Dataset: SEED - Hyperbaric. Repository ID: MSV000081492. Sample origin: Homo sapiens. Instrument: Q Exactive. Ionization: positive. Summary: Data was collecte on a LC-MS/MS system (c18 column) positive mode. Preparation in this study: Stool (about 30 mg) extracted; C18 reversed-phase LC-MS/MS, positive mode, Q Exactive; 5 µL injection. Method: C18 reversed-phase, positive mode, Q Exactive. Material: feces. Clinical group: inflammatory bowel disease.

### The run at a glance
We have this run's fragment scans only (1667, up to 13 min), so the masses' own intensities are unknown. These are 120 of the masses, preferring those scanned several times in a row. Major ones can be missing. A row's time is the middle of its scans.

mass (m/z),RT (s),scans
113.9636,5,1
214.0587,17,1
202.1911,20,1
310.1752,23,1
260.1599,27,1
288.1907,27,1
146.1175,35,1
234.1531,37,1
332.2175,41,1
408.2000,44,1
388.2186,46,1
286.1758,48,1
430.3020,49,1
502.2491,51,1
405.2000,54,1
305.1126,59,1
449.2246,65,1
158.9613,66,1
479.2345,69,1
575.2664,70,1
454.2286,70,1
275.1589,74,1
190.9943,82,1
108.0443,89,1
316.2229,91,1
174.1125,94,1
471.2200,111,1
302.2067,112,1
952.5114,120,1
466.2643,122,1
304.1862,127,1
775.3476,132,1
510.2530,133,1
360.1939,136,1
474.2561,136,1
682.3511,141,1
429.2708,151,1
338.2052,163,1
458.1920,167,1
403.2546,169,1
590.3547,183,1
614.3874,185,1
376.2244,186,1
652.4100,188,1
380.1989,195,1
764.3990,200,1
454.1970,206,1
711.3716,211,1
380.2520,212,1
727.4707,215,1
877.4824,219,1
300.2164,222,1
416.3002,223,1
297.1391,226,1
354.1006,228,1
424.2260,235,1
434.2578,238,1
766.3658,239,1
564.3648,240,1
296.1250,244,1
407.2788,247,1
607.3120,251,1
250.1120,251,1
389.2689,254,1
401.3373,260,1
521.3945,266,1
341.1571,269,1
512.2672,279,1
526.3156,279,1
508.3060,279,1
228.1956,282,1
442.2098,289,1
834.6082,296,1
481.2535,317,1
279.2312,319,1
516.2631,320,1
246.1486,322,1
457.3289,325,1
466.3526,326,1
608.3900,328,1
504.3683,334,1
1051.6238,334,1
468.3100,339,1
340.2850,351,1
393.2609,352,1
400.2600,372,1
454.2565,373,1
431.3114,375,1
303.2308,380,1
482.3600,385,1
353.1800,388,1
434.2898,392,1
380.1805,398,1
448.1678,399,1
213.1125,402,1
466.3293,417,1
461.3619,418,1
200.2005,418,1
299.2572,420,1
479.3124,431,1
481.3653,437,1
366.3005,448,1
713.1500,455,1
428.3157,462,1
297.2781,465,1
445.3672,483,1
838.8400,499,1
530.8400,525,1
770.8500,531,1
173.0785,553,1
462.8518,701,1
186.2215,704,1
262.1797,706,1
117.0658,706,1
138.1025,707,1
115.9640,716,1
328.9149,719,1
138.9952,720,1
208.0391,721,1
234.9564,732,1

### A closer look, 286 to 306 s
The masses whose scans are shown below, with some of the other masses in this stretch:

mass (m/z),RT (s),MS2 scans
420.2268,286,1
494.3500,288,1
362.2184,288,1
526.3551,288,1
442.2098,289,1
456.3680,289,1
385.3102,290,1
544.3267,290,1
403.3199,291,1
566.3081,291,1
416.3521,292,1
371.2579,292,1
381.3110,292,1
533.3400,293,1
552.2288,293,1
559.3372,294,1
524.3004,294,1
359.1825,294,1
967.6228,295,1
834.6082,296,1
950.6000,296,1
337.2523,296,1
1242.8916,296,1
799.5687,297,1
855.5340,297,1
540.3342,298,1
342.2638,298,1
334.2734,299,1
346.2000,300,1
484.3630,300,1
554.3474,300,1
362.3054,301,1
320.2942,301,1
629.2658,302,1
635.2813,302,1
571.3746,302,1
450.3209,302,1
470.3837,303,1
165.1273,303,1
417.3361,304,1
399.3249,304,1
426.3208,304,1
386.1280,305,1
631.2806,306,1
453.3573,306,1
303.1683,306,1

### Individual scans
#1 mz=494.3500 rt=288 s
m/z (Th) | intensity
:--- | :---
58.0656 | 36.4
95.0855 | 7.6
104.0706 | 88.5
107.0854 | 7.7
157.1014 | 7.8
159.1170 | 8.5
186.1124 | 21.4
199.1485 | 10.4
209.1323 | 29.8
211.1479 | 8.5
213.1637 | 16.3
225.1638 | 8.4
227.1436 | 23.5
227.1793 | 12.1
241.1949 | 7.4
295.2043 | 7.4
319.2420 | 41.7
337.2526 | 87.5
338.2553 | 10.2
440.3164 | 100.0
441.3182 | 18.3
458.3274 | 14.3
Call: C28H48NO6+; most likely C28H47NO6 as [M+H]+. No structure assigned. Class: Steroids and steroid derivatives.
Structure candidates for C28H47NO6 [M+H]+, most likely first:
  CCOC(=O)CNC(=O)CCC(C)C1CCC2C3C(O)CC4CC(O)CCC4(C)C3CC(O)C12C (0.05)
  CC(CCC(=O)NCCCC(=O)O)C1CCC2C3C(O)CC4CC(O)CCC4(C)C3CC(O)C12C (in silico) (0.05)
  other (0.90)
Peak assignments:
  58.0656 C3H8N+
  95.0855 C7H11+
  104.0706 C4H10NO2+
  107.0854 C8H11+
  157.1014 C12H13+
  159.1170 C12H15+
  186.1124 C9H16NO3+
  199.1485 C15H19+
  209.1323 C16H17+
  211.1479 C16H19+
  213.1637 C16H21+
  225.1638 C17H21+
  227.1436 C16H19O+
  227.1793 C17H23+
  241.1949 C18H25+
  440.3164 C28H42NO3+
  458.3274 C28H44NO4+

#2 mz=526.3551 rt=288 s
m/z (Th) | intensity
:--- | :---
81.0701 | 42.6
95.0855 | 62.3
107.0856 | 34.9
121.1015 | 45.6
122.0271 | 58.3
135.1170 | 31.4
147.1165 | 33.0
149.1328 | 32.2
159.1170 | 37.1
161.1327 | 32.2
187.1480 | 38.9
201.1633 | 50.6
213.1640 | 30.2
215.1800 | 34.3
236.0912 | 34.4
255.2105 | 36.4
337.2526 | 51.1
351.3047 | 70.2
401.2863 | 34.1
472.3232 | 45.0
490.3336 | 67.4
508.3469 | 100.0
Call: Ion formula C29H52NO5S+; adduct and structure open. Class: Steroids and steroid derivatives.
Peak assignments:
  81.0701 C6H9+
  95.0855 C7H11+
  107.0856 C8H11+
  121.1015 C9H13+
  122.0271 C3H8NO2S+
  135.1170 C10H15+
  147.1165 C11H15+
  149.1328 C11H17+
  159.1170 C12H15+
  161.1327 C12H17+
  187.1480 C14H19+
  201.1633 C15H21+
  213.1640 C16H21+
  215.1800 C16H23+
  236.0912 C12H14NO4+
  255.2105 C19H27+
  351.3047 C26H39+
  401.2863 C26H41OS+
  472.3232 C29H46NO2S+
  490.3336 C29H48NO3S+
  508.3469 C29H50NO4S+

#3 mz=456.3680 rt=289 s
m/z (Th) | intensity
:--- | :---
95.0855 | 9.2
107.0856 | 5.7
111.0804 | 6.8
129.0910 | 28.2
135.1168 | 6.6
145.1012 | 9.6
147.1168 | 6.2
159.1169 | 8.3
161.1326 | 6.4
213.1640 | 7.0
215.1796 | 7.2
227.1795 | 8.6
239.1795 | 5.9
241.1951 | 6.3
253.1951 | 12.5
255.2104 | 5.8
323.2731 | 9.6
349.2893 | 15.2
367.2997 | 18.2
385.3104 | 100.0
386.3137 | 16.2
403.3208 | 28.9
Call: [M+NH4]+ of C26H46O5; a weak lead is CC(O)C(O)CCC(C)C1CCC2C3C(O)CC4CC(O)CCC4(C)C3CC(O)C12C or something close to it. Class: Steroids and steroid derivatives.
Structure candidates for C26H46O5 [M+NH4]+, most likely first:
  CC(O)C(O)CCC(C)C1CCC2C3C(O)CC4CC(O)CCC4(C)C3CC(O)C12C (0.22)
  CC(CCC(O)CCO)C1CCC2C3C(O)CC4CC(O)CCC4(C)C3CC(O)C12C (0.13)
  other (0.65)
Peak assignments:
  95.0855 C7H11+
  107.0856 C8H11+
  111.0804 C7H11O+
  129.0910 C7H13O2+
  135.1168 C10H15+
  145.1012 C11H13+
  147.1168 C11H15+
  159.1169 C12H15+
  161.1326 C12H17+
  213.1640 C16H21+
  215.1796 C16H23+
  227.1795 C17H23+
  239.1795 C18H23+
  241.1951 C18H25+
  323.2731 C24H35+
  367.2997 C26H39O+
  385.3104 C26H41O2+
  403.3208 C26H43O3+

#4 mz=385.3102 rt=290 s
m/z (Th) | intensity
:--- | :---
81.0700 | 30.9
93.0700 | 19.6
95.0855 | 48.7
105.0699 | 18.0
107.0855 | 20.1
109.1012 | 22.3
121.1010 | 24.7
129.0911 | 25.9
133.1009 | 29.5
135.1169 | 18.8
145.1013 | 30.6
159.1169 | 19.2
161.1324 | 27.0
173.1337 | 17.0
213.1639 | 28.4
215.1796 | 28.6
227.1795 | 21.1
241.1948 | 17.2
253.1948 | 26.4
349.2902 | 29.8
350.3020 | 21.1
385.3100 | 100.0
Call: Ion formula C26H41O2+; adduct and structure open. Class: Steroids and steroid derivatives.
Peak assignments:
  81.0700 C6H9+
  93.0700 C7H9+
  95.0855 C7H11+
  105.0699 C8H9+
  107.0855 C8H11+
  109.1012 C8H13+
  121.1010 C9H13+
  129.0911 C7H13O2+
  133.1009 C10H13+
  135.1169 C10H15+
  145.1013 C11H13+
  159.1169 C12H15+
  161.1324 C12H17+
  213.1639 C16H21+
  215.1796 C16H23+
  227.1795 C17H23+
  241.1948 C18H25+
  253.1948 C19H25+
  349.2902 C26H37+
  385.3100 precursor

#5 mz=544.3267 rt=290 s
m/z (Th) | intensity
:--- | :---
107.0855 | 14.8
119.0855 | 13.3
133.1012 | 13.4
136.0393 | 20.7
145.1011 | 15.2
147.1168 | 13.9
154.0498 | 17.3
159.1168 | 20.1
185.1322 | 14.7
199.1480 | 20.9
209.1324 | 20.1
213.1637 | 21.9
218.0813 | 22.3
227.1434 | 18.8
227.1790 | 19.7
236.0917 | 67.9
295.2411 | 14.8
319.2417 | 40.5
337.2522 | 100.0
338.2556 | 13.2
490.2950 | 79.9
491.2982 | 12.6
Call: C31H46NO7+; most likely C31H45NO7 as [M+H]+. No structure assigned. Class: Steroids and steroid derivatives.
Structure candidates for C31H45NO7 [M+H]+, most likely first:
  CC(CCC(=O)Nc1ccc(O)c(C(=O)O)c1)C1CCC2C3C(O)CC4CC(O)CCC4(C)C3CC(O)C12C (in silico) (0.17)
  other (0.83)
Peak assignments:
  107.0855 C8H11+
  119.0855 C9H11+
  133.1012 C10H13+
  136.0393 C7H6NO2+
  145.1011 C11H13+
  147.1168 C11H15+
  154.0498 C7H8NO3+
  159.1168 C12H15+
  185.1322 C14H17+
  199.1480 C15H19+
  209.1324 C16H17+
  213.1637 C16H21+
  218.0813 C12H12NO3+
  227.1434 C16H19O+
  227.1790 C17H23+
  236.0917 C12H14NO4+
  295.2411 C22H31+
  319.2417 C24H31+
  337.2522 C24H33O+
  490.2950 C31H40NO4+

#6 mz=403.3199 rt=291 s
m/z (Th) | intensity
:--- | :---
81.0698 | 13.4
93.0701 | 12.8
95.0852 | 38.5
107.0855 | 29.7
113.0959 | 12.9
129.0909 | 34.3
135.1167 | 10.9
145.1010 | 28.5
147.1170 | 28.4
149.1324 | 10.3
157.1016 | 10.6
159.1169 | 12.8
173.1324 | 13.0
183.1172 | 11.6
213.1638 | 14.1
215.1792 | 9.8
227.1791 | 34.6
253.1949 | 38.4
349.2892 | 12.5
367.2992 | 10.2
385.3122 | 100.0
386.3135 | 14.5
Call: Comes out with scan 3, and together they fit one molecule, C26H46O5, as [M+NH4]+ there and [M+H-2H2O]+ here. The ion is then C26H43O3+.
Peak assignments:
  81.0698 C6H9+
  93.0701 C7H9+
  95.0852 C7H11+
  107.0855 C8H11+
  113.0959 C7H13O+
  129.0909 C7H13O2+
  135.1167 C10H15+
  145.1010 C11H13+
  147.1170 C11H15+
  149.1324 C11H17+
  157.1016 C12H13+
  159.1169 C12H15+
  173.1324 C13H17+
  183.1172 C14H15+
  213.1638 C16H21+
  215.1792 C16H23+
  227.1791 C17H23+
  349.2892 C26H37+
  367.2992 C26H39O+

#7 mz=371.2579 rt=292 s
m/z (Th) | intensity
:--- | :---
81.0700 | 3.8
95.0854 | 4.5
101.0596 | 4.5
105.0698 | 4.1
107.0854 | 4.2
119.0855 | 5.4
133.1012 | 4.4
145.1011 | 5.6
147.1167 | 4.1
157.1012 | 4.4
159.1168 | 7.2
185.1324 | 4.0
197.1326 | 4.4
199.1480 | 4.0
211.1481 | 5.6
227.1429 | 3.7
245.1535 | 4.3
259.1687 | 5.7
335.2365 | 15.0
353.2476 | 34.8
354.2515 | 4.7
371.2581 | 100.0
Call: Ion formula C24H35O3+; adduct and structure open. Class: Steroids and steroid derivatives.
Peak assignments:
  81.0700 C6H9+
  95.0854 C7H11+
  101.0596 C5H9O2+
  105.0698 C8H9+
  107.0854 C8H11+
  119.0855 C9H11+
  133.1012 C10H13+
  145.1011 C11H13+
  147.1167 C11H15+
  157.1012 C12H13+
  159.1168 C12H15+
  185.1324 C14H17+
  197.1326 C15H17+
  199.1480 C15H19+
  211.1481 C16H19+
  227.1429 C16H19O+
  245.1535 C16H21O2+
  259.1687 C17H23O2+
  335.2365 C24H31O+
  353.2476 C24H33O2+
  371.2581 precursor

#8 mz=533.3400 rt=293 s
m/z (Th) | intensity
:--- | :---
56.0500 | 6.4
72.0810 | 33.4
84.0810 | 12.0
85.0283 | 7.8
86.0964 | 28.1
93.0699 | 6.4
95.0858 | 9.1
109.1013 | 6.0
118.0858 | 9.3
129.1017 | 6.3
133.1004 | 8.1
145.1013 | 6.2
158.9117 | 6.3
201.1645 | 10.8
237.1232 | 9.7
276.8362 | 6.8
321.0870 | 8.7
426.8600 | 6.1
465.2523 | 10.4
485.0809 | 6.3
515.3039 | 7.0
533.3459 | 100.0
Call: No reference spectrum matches. Formula: undetermined. Fragments with one fitting formula: 145.1013 C11H13+, 118.0858 C5H12NO2+, 109.1013 C8H13+, 95.0858 C7H11+, 93.0699 C7H9+, 86.0964 C5H12N+, 85.0283 C4H5O2+, 84.0810 C5H10N+, 72.0810 C4H10N+, 56.0500 C3H6N+. Commonly read as 86.0964 (leucine or isoleucine immonium), 84.0810 (lysine or pipecolate immonium), though other structures fit.

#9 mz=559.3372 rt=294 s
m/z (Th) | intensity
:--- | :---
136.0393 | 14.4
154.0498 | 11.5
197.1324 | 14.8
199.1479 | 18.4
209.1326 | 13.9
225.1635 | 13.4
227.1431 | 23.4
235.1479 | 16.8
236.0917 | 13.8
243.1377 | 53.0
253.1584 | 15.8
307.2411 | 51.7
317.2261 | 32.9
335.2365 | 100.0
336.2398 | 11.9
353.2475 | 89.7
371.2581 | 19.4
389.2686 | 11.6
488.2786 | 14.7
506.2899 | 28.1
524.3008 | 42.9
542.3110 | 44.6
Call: C31H47N2O7+; most likely C31H43NO7 as [M+NH4]+. No structure assigned. Class: Steroids and steroid derivatives.
Structure candidates for C31H43NO7 [M+NH4]+, most likely first:
  CC(CCC(=O)Nc1ccc(O)c(C(=O)O)c1)C1CCC2C3C(=O)CC4CC(O)CCC4(C)C3CC(O)C12C (in silico) (0.20)
  other (0.80)
Peak assignments:
  136.0393 C7H6NO2+
  154.0498 C7H8NO3+
  197.1324 C15H17+
  199.1479 C15H19+
  209.1326 C16H17+
  225.1635 C17H21+
  227.1431 C16H19O+
  235.1479 C18H19+
  236.0917 C12H14NO4+
  243.1377 C16H19O2+
  253.1584 C18H21O+
  307.2411 C23H31+
  317.2261 C24H29+
  335.2365 C24H31O+
  353.2475 C24H33O2+
  371.2581 C24H35O3+
  389.2686 C24H37O4+
  488.2786 C31H38NO4+
  506.2899 C31H40NO5+
  524.3008 C31H42NO6+
  542.3110 C31H44NO7+

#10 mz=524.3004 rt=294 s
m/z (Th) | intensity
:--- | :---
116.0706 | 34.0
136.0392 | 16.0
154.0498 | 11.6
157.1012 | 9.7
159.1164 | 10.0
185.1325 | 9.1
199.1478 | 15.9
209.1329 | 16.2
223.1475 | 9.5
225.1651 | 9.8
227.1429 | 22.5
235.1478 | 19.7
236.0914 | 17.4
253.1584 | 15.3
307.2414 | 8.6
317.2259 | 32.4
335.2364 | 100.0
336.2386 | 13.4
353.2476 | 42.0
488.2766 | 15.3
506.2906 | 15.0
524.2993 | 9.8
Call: Elutes with scan 9, and the two masses fit one molecule, C31H43NO7, as [M+NH4]+ there and [M+H-H2O]+ here. That would make the ion C31H42NO6+.
Peak assignments:
  116.0706 C5H10NO2+
  136.0392 C7H6NO2+
  154.0498 C7H8NO3+
  157.1012 C12H13+
  159.1164 C12H15+
  185.1325 C14H17+
  199.1478 C15H19+
  209.1329 C16H17+
  223.1475 C17H19+
  227.1429 C16H19O+
  235.1478 C18H19+
  236.0914 C12H14NO4+
  253.1584 C18H21O+
  307.2414 C23H31+
  317.2259 C24H29+
  335.2364 C24H31O+
  353.2476 C24H33O2+
  506.2906 C31H40NO5+
  524.2993 precursor

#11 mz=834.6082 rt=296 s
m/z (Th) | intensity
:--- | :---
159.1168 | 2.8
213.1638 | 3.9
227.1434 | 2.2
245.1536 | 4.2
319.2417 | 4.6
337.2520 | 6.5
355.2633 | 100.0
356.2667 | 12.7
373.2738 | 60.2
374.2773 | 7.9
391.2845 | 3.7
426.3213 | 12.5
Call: Ion formula C48H84NO10+; adduct and structure open.
Peak assignments:
  245.1536 C16H21O2+
  319.2417 C24H31+
  337.2520 C24H33O+
  355.2633 C24H35O2+
  373.2738 C24H37O3+
  426.3213 C24H44NO5+

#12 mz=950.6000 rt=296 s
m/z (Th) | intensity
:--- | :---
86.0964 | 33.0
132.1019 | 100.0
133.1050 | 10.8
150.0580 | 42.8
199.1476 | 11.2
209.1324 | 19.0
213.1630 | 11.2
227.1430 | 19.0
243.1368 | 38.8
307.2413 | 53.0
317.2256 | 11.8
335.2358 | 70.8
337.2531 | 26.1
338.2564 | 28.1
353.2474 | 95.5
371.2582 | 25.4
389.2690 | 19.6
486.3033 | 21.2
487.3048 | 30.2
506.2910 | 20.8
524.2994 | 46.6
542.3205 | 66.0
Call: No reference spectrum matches. Formula: undetermined. Fragments with one fitting formula: 132.1019 C6H14NO2+, 86.0964 C5H12N+. Commonly read as 86.0964 (leucine or isoleucine immonium), though other structures fit.

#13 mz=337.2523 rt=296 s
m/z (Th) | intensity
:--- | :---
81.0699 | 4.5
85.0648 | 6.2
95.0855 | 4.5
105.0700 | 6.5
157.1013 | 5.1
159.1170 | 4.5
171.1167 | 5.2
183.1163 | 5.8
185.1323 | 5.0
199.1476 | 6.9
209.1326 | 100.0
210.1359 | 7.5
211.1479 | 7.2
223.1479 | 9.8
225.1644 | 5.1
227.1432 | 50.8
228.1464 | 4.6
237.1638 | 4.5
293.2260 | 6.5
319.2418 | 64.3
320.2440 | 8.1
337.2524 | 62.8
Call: Best ion formula, uncertain: C24H33O+.
Peak assignments:
  81.0699 C6H9+
  85.0648 C5H9O+
  95.0855 C7H11+
  105.0700 C8H9+
  157.1013 C12H13+
  159.1170 C12H15+
  171.1167 C13H15+
  183.1163 C14H15+
  185.1323 C14H17+
  199.1476 C15H19+
  209.1326 C16H17+
  211.1479 C16H19+
  223.1479 C17H19+
  225.1644 C17H21+
  227.1432 C16H19O+
  237.1638 C18H21+
  293.2260 C22H29+
  319.2418 C24H31+
  337.2524 precursor

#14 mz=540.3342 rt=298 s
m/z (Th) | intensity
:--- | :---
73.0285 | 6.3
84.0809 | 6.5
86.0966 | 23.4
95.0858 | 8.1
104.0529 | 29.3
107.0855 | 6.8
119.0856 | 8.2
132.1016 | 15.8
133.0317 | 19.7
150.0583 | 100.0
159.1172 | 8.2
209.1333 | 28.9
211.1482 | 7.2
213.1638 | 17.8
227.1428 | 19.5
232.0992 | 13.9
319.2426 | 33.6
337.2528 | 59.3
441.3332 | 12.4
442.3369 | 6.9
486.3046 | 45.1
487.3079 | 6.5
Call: Formula C29H49NO6S, ion [M+H]+. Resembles Met-CA (CSCCC(NC(=O)CCC(C)C1CCC2C3C(O)CC4CC(O)CCC4(C)C3CC(O)C12C)C(=O)O) but not peak for peak; possibly an isomer.
Peak assignments:
  95.0858 C7H11+
  104.0529 C4H10NS+
  107.0855 C8H11+
  119.0856 C9H11+
  133.0317 C5H9O2S+
  150.0583 C5H12NO2S+
  159.1172 C12H15+
  209.1333 C16H17+
  211.1482 C16H19+
  213.1638 C16H21+
  227.1428 C16H19O+
  232.0992 C10H18NO3S+
  486.3046 C29H44NO3S+

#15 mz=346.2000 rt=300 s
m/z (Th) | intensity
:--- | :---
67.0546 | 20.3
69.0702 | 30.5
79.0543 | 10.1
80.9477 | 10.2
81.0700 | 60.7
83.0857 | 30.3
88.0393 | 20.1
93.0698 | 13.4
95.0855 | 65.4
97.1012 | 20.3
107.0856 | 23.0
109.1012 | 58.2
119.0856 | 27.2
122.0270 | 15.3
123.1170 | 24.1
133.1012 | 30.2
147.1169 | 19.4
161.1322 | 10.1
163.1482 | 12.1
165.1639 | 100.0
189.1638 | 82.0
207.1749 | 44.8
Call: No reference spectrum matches. Candidate ion formulas, none certain: C20H28NO4+ 0.47. Fragments with one fitting formula: 165.1639 C12H21+, 163.1482 C12H19+, 161.1322 C12H17+, 147.1169 C11H15+, 133.1012 C10H13+, 123.1170 C9H15+, 119.0856 C9H11+, 109.1012 C8H13+, 107.0856 C8H11+, 97.1012 C7H13+, 95.0855 C7H11+, 93.0698 C7H9+, 88.0393 C3H6NO2+, 83.0857 C6H11+, 81.0700 C6H9+, 79.0543 C6H7+, 69.0702 C5H9+, 67.0546 C5H7+.

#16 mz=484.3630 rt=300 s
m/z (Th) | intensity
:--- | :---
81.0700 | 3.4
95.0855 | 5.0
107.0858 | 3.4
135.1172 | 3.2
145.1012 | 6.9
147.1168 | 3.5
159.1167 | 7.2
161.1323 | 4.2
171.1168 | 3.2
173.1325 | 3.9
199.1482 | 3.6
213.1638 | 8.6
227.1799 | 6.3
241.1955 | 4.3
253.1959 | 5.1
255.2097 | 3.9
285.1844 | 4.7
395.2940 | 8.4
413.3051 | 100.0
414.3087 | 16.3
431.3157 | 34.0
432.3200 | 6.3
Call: C27H50NO6+; most likely C27H46O6 as [M+NH4]+. No structure assigned. Class: Steroids and steroid derivatives.
Structure candidates for C27H46O6 [M+NH4]+, most likely first:
  CC(CCC(O)C(C)C(=O)O)C1CCC2C3C(O)CC4CC(O)CCC4(C)C3CC(O)C12C (0.24)
  CC(CCCC(CO)C(=O)O)C1CCC2C3C(O)CC4CC(O)CCC4(C)C3CC(O)C12C (0.13)
  CC(CC(O)CC(C)C1CCC2C3C(O)CC4CC(O)CCC4(C)C3CC(O)C12C)C(=O)O (0.04)
  CC(CCCC(C)C1CCC2C3C(O)CC4CC(O)C(O)CC4(C)C3CC(O)C12C)C(=O)O (0.03)
  other (0.56)
Peak assignments:
  95.0855 C7H11+
  145.1012 C11H13+
  159.1167 C12H15+
  161.1323 C12H17+
  213.1638 C16H21+
  227.1799 C17H23+
  241.1955 C18H25+
  253.1959 C19H25+
  395.2940 C27H39O2+
  413.3051 C27H41O3+
  431.3157 C27H43O4+

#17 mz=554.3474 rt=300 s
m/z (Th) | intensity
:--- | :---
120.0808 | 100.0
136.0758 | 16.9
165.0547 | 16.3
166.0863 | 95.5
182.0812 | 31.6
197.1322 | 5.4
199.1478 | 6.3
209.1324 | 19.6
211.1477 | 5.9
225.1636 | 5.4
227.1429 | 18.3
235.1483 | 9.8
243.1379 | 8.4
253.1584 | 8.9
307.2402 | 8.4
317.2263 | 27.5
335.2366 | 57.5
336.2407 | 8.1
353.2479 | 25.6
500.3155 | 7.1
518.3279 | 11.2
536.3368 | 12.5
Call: Ion formula C33H48NO6+; adduct and structure open. Class: Steroids and steroid derivatives.
Peak assignments:
  120.0808 C8H10N+
  136.0758 C8H10NO+
  165.0547 C9H9O3+
  166.0863 C9H12NO2+
  182.0812 C9H12NO3+
  197.1322 C15H17+
  199.1478 C15H19+
  209.1324 C16H17+
  211.1477 C16H19+
  225.1636 C17H21+
  227.1429 C16H19O+
  235.1483 C18H19+
  243.1379 C16H19O2+
  253.1584 C18H21O+
  317.2263 C24H29+
  335.2366 C24H31O+
  353.2479 C24H33O2+
  500.3155 C33H42NO3+
  518.3279 C33H44NO4+
  536.3368 C33H46NO5+

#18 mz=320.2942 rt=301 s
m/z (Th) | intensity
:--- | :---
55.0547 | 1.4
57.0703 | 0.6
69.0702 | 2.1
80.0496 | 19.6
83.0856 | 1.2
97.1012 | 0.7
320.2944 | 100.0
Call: C21H38NO+; most likely C21H38NO as [M]+. No structure assigned. Class: Pyridines and derivatives.
Structure candidates for C21H38NO [M]+, most likely first:
  16-pyridin-1-ium-1-ylhexadecan-1-ol, OCCCCCCCCCCCCCCCC[n+]1ccccc1 (0.16)
  other (0.84)
Peak assignments:
  55.0547 C4H7+
  69.0702 C5H9+
  80.0496 C5H6N+
  83.0856 C6H11+
  320.2944 precursor

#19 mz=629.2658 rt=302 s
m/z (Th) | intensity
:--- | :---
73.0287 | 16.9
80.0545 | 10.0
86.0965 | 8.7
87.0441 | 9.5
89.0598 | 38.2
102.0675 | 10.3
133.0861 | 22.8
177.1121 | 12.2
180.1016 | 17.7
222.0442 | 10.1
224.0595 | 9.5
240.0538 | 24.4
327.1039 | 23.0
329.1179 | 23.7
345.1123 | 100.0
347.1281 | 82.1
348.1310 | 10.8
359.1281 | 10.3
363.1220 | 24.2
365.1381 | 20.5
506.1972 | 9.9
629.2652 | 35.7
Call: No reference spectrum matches. Formula: undetermined. Fragments with one fitting formula: 133.0861 C6H13O3+, 89.0598 C4H9O2+, 87.0441 C4H7O2+, 86.0965 C5H12N+, 73.0287 C3H5O2+. Commonly read as 133.0861 (polyethylene glycol unit), 89.0598 (polyethylene glycol unit), though other structures fit.

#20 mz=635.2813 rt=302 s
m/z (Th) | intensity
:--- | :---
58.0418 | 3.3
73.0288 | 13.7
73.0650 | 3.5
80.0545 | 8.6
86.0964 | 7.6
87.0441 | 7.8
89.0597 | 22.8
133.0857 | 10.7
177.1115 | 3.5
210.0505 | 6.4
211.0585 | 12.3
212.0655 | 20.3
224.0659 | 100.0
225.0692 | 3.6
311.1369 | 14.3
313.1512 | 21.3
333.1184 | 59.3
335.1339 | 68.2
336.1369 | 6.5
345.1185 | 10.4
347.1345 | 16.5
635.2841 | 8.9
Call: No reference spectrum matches. Formula: undetermined. Fragments with one fitting formula: 133.0857 C6H13O3+, 89.0597 C4H9O2+, 87.0441 C4H7O2+, 86.0964 C5H12N+, 73.0288 C3H5O2+. Commonly read as 89.0597 (polyethylene glycol unit), though other structures fit.

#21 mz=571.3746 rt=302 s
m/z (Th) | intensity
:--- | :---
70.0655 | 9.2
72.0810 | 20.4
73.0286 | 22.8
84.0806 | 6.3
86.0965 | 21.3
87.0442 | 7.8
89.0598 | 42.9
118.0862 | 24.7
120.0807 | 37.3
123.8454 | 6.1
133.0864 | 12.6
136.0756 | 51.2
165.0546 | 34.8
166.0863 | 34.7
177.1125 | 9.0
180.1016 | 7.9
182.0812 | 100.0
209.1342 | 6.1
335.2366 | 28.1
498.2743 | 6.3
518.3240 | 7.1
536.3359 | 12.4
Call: Best ion formula, uncertain: C33H51N2O6+.
Peak assignments:
  70.0655 C4H8N+
  72.0810 C4H10N+
  73.0286 C3H5O2+
  84.0806 C5H10N+
  86.0965 C5H12N+
  87.0442 C4H7O2+
  118.0862 C5H12NO2+
  120.0807 C8H10N+
  136.0756 C8H10NO+
  165.0546 C9H9O3+
  166.0863 C9H12NO2+
  180.1016 C10H14NO2+
  182.0812 C9H12NO3+
  335.2366 C24H31O+
  536.3359 C33H46NO5+

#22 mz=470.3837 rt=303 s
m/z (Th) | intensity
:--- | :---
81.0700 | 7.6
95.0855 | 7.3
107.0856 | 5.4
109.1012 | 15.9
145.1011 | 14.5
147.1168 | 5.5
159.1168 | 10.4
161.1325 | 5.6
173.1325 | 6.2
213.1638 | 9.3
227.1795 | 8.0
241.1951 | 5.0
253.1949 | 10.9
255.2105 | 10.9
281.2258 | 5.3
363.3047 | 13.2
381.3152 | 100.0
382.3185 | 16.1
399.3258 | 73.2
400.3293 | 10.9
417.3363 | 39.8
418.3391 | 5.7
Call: C27H52NO5+; most likely C27H48O5 as [M+NH4]+. No structure assigned. Class: Steroids and steroid derivatives.
Structure candidates for C27H48O5 [M+NH4]+, most likely first:
  5beta-Bufol, CC(CCCC(C)(O)CO)C1CCC2C3C(O)CC4CC(O)CCC4(C)C3CC(O)C12C (0.14)
  5b-Cholestane-3a,7a,12a,24,25-pentol, CC(CCC(O)C(C)(C)O)C1CCC2C3C(O)CC4CC(O)CCC4(C)C3CC(O)C12C (0.08)
  5b-Cholestane-3a,7a,12a,23R,25-pentol, CC(CC(O)CC(C)(C)O)C1CCC2C3C(O)CC4CC(O)CCC4(C)C3CC(O)C12C (0.05)
  5beta-cholestane-3alpha,7alpha,12alpha,24,26-pentol, CC(CO)C(O)CCC(C)C1CCC2C3C(O)CC4CC(O)CCC4(C)C3CC(O)C12C (0.04)
  other (0.69)
Peak assignments:
  81.0700 C6H9+
  95.0855 C7H11+
  107.0856 C8H11+
  109.1012 C8H13+
  145.1011 C11H13+
  147.1168 C11H15+
  159.1168 C12H15+
  161.1325 C12H17+
  173.1325 C13H17+
  213.1638 C16H21+
  227.1795 C17H23+
  241.1951 C18H25+
  253.1949 C19H25+
  255.2105 C19H27+
  381.3152 C27H41O+
  399.3258 C27H43O2+
  417.3363 C27H45O3+

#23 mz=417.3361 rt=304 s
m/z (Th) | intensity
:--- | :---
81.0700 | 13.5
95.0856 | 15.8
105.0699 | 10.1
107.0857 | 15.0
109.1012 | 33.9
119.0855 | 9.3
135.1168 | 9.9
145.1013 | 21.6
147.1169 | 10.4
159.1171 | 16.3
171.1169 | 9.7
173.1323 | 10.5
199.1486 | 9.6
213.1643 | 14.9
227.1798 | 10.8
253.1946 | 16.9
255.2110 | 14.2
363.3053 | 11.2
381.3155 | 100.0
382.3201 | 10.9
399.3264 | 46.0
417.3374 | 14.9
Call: Comes out with scan 22, and the two masses fit one molecule, C27H48O5, as [M+NH4]+ there and [M+H-2H2O]+ here. So this ion is probably C27H45O3+.
Peak assignments:
  81.0700 C6H9+
  95.0856 C7H11+
  105.0699 C8H9+
  107.0857 C8H11+
  109.1012 C8H13+
  119.0855 C9H11+
  135.1168 C10H15+
  145.1013 C11H13+
  147.1169 C11H15+
  159.1171 C12H15+
  171.1169 C13H15+
  173.1323 C13H17+
  199.1486 C15H19+
  213.1643 C16H21+
  227.1798 C17H23+
  255.2110 C19H27+
  363.3053 C27H39+
  381.3155 C27H41O+
  399.3264 C27H43O2+
  417.3374 precursor

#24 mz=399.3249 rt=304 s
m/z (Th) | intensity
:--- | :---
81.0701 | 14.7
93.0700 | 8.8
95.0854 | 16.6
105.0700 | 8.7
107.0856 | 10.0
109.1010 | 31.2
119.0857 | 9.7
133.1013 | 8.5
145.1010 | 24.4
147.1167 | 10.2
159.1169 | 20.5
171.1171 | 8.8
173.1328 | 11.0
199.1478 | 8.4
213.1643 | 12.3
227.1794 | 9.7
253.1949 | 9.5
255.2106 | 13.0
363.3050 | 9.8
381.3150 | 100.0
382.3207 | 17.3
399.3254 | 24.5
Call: Ion formula C27H43O2+; adduct and structure open. Class: Steroids and steroid derivatives.
Peak assignments:
  81.0701 C6H9+
  93.0700 C7H9+
  95.0854 C7H11+
  105.0700 C8H9+
  107.0856 C8H11+
  109.1010 C8H13+
  119.0857 C9H11+
  133.1013 C10H13+
  145.1010 C11H13+
  147.1167 C11H15+
  159.1169 C12H15+
  171.1171 C13H15+
  173.1328 C13H17+
  199.1478 C15H19+
  213.1643 C16H21+
  227.1794 C17H23+
  253.1949 C19H25+
  255.2106 C19H27+
  363.3050 C27H39+
  381.3150 C27H41O+
  399.3254 precursor

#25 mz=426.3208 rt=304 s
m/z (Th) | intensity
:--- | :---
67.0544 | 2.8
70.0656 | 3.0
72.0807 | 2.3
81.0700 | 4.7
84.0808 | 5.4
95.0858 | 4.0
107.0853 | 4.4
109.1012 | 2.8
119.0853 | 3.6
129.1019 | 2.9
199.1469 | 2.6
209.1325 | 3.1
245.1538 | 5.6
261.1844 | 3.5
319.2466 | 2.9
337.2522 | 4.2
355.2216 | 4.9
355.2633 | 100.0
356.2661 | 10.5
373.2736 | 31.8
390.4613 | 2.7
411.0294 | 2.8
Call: Ion formula C24H44NO5+; adduct and structure open. Class: Steroids and steroid derivatives.
Peak assignments:
  81.0700 C6H9+
  107.0853 C8H11+
  337.2522 C24H33O+
  355.2633 C24H35O2+
  373.2736 C24H37O3+

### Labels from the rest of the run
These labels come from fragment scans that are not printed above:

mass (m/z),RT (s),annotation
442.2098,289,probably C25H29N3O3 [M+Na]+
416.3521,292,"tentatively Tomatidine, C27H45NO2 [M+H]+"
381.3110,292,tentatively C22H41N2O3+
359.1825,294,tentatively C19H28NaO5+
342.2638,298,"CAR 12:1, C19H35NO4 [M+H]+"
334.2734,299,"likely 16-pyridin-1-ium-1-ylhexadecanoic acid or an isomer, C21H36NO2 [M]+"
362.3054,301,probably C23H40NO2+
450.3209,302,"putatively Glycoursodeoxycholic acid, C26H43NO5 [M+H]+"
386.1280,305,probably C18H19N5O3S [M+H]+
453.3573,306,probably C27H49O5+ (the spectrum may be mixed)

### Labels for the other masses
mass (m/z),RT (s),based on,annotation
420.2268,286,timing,probably [M+H]+ of the molecule that gives 442.2098 (C25H29N3O3)
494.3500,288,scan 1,probably C28H47NO6 [M+H]+
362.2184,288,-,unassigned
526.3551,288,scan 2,C29H52NO5S+
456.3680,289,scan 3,"tentatively CC(O)C(O)CCC(C)C1CCC2C3C(O)CC4CC(O)CCC4(C)C3CC(O)C12C or an isomer, C26H46O5 [M+NH4]+"
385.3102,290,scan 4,C26H41O2+
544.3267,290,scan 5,probably C31H45NO7 [M+H]+
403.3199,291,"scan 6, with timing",probably [M+H-2H2O]+ of the molecule that gives 456.3680 (C26H46O5)
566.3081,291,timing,probably [M+Na]+ of the molecule that gives 544.3267 (C31H45NO7)
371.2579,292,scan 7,C24H35O3+
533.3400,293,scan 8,unassigned
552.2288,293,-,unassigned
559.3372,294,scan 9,probably C31H43NO7 [M+NH4]+
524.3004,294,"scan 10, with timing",probably [M+H-H2O]+ of the molecule that gives 559.3372 (C31H43NO7)
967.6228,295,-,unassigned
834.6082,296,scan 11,C48H84NO10+
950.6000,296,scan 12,unassigned
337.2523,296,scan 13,tentatively C24H33O+
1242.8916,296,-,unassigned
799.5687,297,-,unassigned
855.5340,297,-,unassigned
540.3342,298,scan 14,"tentatively Met-CA or an isomer, C29H49NO6S [M+H]+"
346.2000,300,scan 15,unassigned
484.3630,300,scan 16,probably C27H46O6 [M+NH4]+
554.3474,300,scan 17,C33H48NO6+
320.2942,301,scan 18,probably C21H38NO [M]+
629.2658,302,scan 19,unassigned
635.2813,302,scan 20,unassigned
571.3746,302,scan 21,tentatively C33H51N2O6+
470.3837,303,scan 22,probably C27H48O5 [M+NH4]+
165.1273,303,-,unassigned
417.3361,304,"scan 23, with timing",probably [M+H-2H2O]+ of the molecule that gives 470.3837 (C27H48O5)
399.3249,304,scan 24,C27H43O2+
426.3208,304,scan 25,C24H44NO5+
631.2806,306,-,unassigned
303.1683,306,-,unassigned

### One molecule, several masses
- At 289 s, 2 masses probably come from one molecule, C25H29N3O3: 442.2098 [M+Na]+ and 420.2268 [M+H]+.
- At 289 s, 2 masses probably come from one molecule, tentatively CC(O)C(O)CCC(C)C1CCC2C3C(O)CC4CC(O)CCC4(C)C3CC(O)C12C or an isomer (C26H46O5): 456.3680 [M+NH4]+ and 403.3199 [M+H-2H2O]+.
- At 290 s, 2 masses probably come from one molecule, C31H45NO7: 544.3267 [M+H]+ and 566.3081 [M+Na]+.
- At 294 s, 2 masses probably come from one molecule, C31H43NO7: 559.3372 [M+NH4]+ and 524.3004 [M+H-H2O]+.
- At 303 s, 2 masses probably come from one molecule, C27H48O5: 470.3837 [M+NH4]+ and 417.3361 [M+H-2H2O]+.